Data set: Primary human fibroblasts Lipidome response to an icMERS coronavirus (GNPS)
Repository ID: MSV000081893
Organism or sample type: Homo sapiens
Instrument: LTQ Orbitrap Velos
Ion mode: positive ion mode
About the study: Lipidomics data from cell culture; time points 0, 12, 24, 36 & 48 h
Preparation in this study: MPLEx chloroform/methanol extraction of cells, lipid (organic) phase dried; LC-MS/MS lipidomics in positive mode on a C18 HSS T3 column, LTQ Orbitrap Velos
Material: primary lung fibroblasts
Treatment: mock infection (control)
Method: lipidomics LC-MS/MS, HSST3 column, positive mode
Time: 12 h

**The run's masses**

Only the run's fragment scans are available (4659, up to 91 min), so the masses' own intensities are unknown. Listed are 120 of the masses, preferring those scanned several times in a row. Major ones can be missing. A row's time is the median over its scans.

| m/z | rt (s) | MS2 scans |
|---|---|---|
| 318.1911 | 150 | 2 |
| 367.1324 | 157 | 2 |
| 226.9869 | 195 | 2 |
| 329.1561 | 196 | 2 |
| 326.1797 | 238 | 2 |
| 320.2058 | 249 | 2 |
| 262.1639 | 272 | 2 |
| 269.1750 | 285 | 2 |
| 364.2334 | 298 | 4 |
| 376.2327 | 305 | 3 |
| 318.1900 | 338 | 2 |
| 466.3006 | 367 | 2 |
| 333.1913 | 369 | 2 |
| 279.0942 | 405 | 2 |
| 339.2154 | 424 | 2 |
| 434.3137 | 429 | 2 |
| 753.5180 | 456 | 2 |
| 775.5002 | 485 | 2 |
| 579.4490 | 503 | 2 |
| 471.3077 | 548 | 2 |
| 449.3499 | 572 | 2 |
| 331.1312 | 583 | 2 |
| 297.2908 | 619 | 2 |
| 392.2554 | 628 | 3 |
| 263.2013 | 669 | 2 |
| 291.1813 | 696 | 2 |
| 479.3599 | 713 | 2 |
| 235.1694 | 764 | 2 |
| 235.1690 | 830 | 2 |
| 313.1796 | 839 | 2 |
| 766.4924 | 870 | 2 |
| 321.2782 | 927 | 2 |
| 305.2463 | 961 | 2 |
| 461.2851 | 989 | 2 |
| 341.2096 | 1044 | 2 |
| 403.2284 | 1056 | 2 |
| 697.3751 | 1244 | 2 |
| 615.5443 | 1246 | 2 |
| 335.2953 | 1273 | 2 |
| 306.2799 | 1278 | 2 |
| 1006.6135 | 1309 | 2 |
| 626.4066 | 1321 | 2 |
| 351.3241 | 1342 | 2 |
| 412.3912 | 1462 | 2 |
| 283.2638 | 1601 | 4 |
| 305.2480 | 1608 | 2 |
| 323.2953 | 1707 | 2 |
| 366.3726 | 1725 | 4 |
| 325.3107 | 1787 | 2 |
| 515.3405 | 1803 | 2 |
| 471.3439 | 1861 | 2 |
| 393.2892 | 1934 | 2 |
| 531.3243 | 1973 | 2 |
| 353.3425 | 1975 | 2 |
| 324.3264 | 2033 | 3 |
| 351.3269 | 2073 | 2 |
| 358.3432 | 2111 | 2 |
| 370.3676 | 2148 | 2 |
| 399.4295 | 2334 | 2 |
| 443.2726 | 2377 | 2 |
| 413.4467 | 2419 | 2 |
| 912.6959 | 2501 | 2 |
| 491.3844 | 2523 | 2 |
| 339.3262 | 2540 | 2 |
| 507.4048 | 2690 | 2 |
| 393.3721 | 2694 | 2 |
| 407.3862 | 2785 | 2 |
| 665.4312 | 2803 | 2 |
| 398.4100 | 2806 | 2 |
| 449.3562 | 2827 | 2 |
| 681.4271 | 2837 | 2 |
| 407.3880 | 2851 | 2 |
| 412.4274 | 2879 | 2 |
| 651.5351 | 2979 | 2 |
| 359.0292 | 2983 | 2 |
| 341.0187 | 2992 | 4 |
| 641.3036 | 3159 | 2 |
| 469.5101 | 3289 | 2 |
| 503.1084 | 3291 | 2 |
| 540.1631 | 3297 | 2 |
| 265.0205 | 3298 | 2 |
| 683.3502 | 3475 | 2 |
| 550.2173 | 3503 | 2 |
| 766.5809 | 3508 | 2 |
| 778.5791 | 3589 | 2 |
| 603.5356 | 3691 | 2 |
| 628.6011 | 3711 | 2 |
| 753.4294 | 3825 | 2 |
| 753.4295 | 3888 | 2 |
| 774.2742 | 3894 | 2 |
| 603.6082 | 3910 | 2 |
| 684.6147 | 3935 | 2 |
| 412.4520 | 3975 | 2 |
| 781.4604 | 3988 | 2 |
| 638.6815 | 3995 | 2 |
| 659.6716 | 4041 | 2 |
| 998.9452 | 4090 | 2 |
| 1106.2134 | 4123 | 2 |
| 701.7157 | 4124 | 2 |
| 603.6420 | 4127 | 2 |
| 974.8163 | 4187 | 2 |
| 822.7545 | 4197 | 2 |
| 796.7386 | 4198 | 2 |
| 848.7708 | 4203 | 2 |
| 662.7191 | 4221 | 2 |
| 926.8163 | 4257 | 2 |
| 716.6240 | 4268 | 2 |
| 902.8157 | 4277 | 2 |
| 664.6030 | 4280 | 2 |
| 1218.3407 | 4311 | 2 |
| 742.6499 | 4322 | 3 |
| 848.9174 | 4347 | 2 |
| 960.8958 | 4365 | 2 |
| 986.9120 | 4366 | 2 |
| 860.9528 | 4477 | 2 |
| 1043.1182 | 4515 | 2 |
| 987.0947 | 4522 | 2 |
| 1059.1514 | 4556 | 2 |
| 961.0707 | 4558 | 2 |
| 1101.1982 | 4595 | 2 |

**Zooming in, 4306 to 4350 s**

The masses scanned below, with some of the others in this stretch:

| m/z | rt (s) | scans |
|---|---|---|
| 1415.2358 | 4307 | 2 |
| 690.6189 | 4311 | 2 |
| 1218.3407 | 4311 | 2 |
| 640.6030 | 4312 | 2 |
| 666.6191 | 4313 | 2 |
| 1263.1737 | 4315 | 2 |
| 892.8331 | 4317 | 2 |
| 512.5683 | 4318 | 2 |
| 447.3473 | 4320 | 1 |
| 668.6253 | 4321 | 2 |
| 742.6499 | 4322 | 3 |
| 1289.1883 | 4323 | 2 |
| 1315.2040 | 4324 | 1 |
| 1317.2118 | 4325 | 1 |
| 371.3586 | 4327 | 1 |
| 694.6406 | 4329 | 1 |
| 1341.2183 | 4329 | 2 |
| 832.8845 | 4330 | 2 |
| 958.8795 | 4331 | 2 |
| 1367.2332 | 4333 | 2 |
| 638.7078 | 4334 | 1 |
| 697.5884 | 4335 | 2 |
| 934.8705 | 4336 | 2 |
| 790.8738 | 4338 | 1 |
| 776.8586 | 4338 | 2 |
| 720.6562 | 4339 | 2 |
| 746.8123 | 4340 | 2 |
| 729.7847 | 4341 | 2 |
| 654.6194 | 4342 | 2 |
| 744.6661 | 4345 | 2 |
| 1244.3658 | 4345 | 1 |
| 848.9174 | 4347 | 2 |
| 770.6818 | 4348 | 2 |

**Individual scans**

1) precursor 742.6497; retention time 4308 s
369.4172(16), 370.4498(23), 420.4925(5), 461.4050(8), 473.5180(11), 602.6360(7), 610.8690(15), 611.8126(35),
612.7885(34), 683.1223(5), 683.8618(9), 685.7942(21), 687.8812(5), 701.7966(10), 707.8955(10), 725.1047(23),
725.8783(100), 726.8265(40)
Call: Tentative composition C51H84NO2+. A better scan would help confirm this.

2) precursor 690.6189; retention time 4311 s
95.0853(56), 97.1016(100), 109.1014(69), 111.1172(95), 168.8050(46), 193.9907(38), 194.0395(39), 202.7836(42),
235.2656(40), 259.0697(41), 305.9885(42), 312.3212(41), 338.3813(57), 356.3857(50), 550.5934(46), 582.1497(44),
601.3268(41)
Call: Tentative composition C47H80NO2+.

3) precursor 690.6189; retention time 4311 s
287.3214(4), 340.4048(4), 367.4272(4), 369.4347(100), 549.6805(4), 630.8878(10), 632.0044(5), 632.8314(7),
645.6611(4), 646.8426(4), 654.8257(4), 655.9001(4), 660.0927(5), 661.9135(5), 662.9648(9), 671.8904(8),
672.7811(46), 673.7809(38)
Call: Tentative composition C47H80NO2+.

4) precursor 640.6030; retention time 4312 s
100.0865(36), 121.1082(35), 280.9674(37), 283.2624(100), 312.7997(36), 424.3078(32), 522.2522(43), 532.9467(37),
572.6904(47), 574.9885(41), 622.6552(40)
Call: Tentative composition C43H78NO2+.

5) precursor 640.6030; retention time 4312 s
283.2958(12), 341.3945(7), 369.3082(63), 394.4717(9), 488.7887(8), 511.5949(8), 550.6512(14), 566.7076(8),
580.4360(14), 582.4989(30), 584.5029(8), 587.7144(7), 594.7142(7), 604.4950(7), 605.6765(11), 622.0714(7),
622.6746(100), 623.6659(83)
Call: Tentative composition C43H78NO2+. A better scan would help confirm this.

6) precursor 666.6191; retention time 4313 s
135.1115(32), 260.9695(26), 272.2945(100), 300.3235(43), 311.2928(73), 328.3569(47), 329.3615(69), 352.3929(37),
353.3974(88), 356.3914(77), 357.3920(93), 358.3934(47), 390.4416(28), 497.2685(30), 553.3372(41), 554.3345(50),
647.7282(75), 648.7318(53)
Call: Composition C45H80NO2+; not identified further. A better scan would help confirm this.

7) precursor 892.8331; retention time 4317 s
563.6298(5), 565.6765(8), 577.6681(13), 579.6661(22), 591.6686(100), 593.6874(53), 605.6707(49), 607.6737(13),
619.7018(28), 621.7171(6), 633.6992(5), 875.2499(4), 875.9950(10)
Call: Tentative composition C56H110NO6+. A better scan would help confirm this.

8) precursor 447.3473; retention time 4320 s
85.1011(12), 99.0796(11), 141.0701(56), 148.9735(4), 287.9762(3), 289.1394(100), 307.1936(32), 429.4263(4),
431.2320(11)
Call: Fragments with one fitting formula: 141.0701 C11H9+, 85.1011 C6H13+.

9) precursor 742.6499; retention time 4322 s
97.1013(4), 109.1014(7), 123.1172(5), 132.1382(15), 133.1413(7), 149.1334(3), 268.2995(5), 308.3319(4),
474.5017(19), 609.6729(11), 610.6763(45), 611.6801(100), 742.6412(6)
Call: Tentative composition C51H84NO2+. A better scan would help confirm this.

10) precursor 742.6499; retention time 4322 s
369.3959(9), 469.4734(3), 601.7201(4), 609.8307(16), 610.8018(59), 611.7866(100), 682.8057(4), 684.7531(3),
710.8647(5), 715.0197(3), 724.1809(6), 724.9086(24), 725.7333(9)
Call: Tentative composition C51H84NO2+. A better scan would help confirm this. Some main peaks are unassigned, so the spectrum may be mixed.

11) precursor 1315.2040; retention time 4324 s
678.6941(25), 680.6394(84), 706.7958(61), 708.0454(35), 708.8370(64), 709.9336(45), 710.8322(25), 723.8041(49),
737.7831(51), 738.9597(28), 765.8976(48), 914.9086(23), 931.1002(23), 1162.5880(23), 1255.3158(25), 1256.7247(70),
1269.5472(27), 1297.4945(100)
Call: Tentative composition C90H156NO4+. This ion alone may not settle the call. Some main peaks are unassigned, so the spectrum may be mixed.

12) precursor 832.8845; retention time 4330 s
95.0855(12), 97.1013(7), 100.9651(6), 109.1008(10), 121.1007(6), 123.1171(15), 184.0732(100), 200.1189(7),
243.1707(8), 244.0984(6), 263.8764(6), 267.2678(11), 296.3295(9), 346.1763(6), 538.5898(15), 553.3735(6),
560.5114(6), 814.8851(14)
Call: Fragments with one fitting formula: 123.1171 C9H15+, 109.1008 C8H13+, 97.1013 C7H13+, 95.0855 C7H11+.

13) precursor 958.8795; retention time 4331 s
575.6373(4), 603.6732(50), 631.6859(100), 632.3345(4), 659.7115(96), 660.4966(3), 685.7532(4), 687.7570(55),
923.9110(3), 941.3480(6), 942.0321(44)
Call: Tentative composition C61H116NO6+. A better scan would help confirm this.

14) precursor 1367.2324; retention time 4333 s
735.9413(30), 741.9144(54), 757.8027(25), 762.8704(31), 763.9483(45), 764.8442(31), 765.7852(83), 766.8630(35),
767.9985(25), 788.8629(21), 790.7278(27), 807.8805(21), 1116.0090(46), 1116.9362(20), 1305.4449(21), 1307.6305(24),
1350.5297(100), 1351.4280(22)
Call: Tentative composition C94H160NO4+. This ion alone may not settle the call. Some main peaks are unassigned, so the spectrum may be mixed.

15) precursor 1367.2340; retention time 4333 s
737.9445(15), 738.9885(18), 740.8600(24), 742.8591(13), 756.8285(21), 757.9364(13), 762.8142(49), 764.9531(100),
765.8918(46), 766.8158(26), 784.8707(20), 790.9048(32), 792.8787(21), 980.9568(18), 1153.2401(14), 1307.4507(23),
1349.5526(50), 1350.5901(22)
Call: Tentative composition C94H160NO4+. This ion alone may not settle the call. Some main peaks are unassigned, so the spectrum may be mixed.

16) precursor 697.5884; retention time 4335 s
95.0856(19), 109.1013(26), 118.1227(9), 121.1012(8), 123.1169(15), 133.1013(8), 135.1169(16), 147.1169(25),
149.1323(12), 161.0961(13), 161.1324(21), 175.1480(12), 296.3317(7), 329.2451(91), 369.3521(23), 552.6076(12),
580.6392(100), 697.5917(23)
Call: Tentative composition C47H78NaO2+. A better scan would help confirm this. Estimated probability 0.87.

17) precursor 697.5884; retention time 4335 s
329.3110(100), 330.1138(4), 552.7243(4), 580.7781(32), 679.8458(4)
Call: Composition C47H78NaO2+; not identified further. A better scan would help confirm this. Some main peaks are unassigned, so the spectrum may be mixed.

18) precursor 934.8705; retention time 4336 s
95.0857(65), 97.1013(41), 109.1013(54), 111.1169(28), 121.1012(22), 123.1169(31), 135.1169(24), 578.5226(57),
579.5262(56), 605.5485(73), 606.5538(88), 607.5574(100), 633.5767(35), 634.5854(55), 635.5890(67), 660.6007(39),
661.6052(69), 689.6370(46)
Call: Tentative composition C59H114NO6+. What was isolated is the M+2 isotope of that ion. Estimated probability 0.72.

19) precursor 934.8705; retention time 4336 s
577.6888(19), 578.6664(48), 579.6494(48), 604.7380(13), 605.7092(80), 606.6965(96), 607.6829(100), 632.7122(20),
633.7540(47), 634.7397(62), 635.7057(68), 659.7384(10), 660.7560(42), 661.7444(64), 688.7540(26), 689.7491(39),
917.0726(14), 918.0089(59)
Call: Tentative composition C59H114NO6+. What was isolated is the M+2 isotope of that ion.

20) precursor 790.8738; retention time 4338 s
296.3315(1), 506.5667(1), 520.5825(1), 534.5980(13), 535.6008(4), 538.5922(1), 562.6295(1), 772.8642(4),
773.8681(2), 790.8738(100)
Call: [M+H]+ of C54H111NO; a weak lead is N,N-dioctadecyloctadecan-1-amine oxide, CCCCCCCCCCCCCCCCCC[N+]([O-])(CCCCCCCCCCCCCCCCCC)CCCCCCCCCCCCCCCCCC or something close to it. Estimated probability 0.60.

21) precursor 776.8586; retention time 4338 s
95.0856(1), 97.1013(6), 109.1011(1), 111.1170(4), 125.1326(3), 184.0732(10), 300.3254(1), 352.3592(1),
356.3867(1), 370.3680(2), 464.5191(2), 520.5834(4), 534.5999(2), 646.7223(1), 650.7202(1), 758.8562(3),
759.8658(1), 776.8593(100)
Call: Fragments with one fitting formula: 125.1326 C9H17+, 111.1170 C8H15+, 109.1011 C8H13+, 97.1013 C7H13+, 95.0856 C7H11+.

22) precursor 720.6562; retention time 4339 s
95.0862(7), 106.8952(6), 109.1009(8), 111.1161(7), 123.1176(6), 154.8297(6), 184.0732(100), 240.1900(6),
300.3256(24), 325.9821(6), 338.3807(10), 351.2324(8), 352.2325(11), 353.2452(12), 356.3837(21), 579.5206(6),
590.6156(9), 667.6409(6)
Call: Fragments with one fitting formula: 123.1176 C9H15+, 111.1161 C8H15+, 109.1009 C8H13+, 95.0862 C7H11+.

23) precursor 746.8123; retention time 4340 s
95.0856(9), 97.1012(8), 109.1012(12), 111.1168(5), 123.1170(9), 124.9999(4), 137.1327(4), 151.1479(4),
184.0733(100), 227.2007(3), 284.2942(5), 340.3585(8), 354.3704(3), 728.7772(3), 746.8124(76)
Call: Fragments with one fitting formula: 123.1170 C9H15+, 111.1168 C8H15+, 109.1012 C8H13+, 97.1012 C7H13+, 95.0856 C7H11+.

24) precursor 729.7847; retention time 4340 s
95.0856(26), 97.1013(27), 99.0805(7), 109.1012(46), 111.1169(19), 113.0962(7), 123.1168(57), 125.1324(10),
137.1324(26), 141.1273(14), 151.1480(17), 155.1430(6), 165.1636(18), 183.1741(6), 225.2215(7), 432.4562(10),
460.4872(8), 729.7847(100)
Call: Formula candidates: C51H101O+ 0.60. The first would be C51H100O as [M+H]+. Fragments with one fitting formula: 137.1324 C10H17+, 123.1168 C9H15+, 109.1012 C8H13+, 97.1013 C7H13+, 95.0856 C7H11+.

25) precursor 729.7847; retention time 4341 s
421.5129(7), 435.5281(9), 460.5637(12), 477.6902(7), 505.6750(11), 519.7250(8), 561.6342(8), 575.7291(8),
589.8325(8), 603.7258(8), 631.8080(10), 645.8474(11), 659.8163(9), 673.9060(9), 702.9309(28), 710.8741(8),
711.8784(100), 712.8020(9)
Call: Neutral losses: H3PO4 to 631.8080.

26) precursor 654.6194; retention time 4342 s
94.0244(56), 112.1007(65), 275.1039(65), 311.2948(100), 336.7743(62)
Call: Tentative composition C44H80NO2+.

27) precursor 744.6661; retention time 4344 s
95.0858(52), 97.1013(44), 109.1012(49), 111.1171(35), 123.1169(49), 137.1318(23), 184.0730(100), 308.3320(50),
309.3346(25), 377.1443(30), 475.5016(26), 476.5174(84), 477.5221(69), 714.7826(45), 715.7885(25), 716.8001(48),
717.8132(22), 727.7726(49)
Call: Fragments with one fitting formula: 123.1169 C9H15+, 111.1171 C8H15+, 109.1012 C8H13+, 97.1013 C7H13+, 95.0858 C7H11+.

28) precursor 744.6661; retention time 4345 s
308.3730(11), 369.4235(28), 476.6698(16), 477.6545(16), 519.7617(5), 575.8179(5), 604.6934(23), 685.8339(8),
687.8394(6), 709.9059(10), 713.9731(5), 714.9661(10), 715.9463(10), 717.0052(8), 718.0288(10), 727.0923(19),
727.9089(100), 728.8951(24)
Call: Tentative composition C51H86NO2+.

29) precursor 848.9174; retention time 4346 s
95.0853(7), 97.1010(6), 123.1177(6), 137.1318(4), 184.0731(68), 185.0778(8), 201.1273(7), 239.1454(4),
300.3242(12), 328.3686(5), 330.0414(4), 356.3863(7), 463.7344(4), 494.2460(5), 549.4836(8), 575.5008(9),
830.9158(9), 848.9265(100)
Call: Fragments with one fitting formula: 123.1177 C9H15+, 97.1010 C7H13+, 95.0853 C7H11+.

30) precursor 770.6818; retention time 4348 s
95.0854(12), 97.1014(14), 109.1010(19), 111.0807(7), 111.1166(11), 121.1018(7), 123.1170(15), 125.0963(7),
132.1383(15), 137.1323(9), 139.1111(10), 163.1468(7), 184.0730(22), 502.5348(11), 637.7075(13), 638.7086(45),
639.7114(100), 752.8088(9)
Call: Fragments with one fitting formula: 132.1383 C7H18NO+, 123.1170 C9H15+, 109.1010 C8H13+, 97.1014 C7H13+, 95.0854 C7H11+.

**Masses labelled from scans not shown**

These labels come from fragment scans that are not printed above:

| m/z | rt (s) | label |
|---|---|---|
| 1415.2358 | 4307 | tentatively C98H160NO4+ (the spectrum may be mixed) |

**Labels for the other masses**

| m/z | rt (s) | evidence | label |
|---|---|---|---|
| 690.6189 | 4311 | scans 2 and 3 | tentatively C47H80NO2+ |
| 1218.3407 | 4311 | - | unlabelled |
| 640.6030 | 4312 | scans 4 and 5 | tentatively C43H78NO2+ |
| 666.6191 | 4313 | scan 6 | probably C45H80NO2+ |
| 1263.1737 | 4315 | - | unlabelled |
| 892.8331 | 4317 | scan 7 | tentatively C56H110NO6+ |
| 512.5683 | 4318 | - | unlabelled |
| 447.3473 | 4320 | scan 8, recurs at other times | unlabelled (perhaps background, or a peak's tail) |
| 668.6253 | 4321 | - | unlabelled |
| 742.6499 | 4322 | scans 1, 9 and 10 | tentatively C51H84NO2+ |
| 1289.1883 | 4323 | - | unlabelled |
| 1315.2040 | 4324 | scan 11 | tentatively C90H156NO4+ (the spectrum may be mixed) |
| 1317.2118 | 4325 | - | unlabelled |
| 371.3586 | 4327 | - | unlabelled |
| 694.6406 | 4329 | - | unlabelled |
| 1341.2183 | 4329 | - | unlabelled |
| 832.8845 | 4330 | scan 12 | unlabelled |
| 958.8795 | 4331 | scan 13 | tentatively C61H116NO6+ |
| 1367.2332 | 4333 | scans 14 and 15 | tentatively C94H160NO4+ (the spectrum may be mixed) |
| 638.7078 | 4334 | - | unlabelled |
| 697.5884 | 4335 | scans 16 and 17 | tentatively C47H78NaO2+ |
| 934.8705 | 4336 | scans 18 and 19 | perhaps an isotope peak of C59H114NO6+ |
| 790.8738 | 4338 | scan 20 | tentatively N,N-dioctadecyloctadecan-1-amine oxide or an isomer, C54H111NO [M+H]+, usually a lab contaminant |
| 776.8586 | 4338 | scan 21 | unlabelled |
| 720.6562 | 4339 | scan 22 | unlabelled |
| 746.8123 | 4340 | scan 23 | unlabelled |
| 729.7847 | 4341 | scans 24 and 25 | unlabelled |
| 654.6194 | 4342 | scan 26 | tentatively C44H80NO2+ |
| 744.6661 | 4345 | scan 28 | tentatively C51H86NO2+ |
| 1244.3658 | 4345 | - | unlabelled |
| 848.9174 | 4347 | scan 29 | unlabelled |
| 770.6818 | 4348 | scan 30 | unlabelled |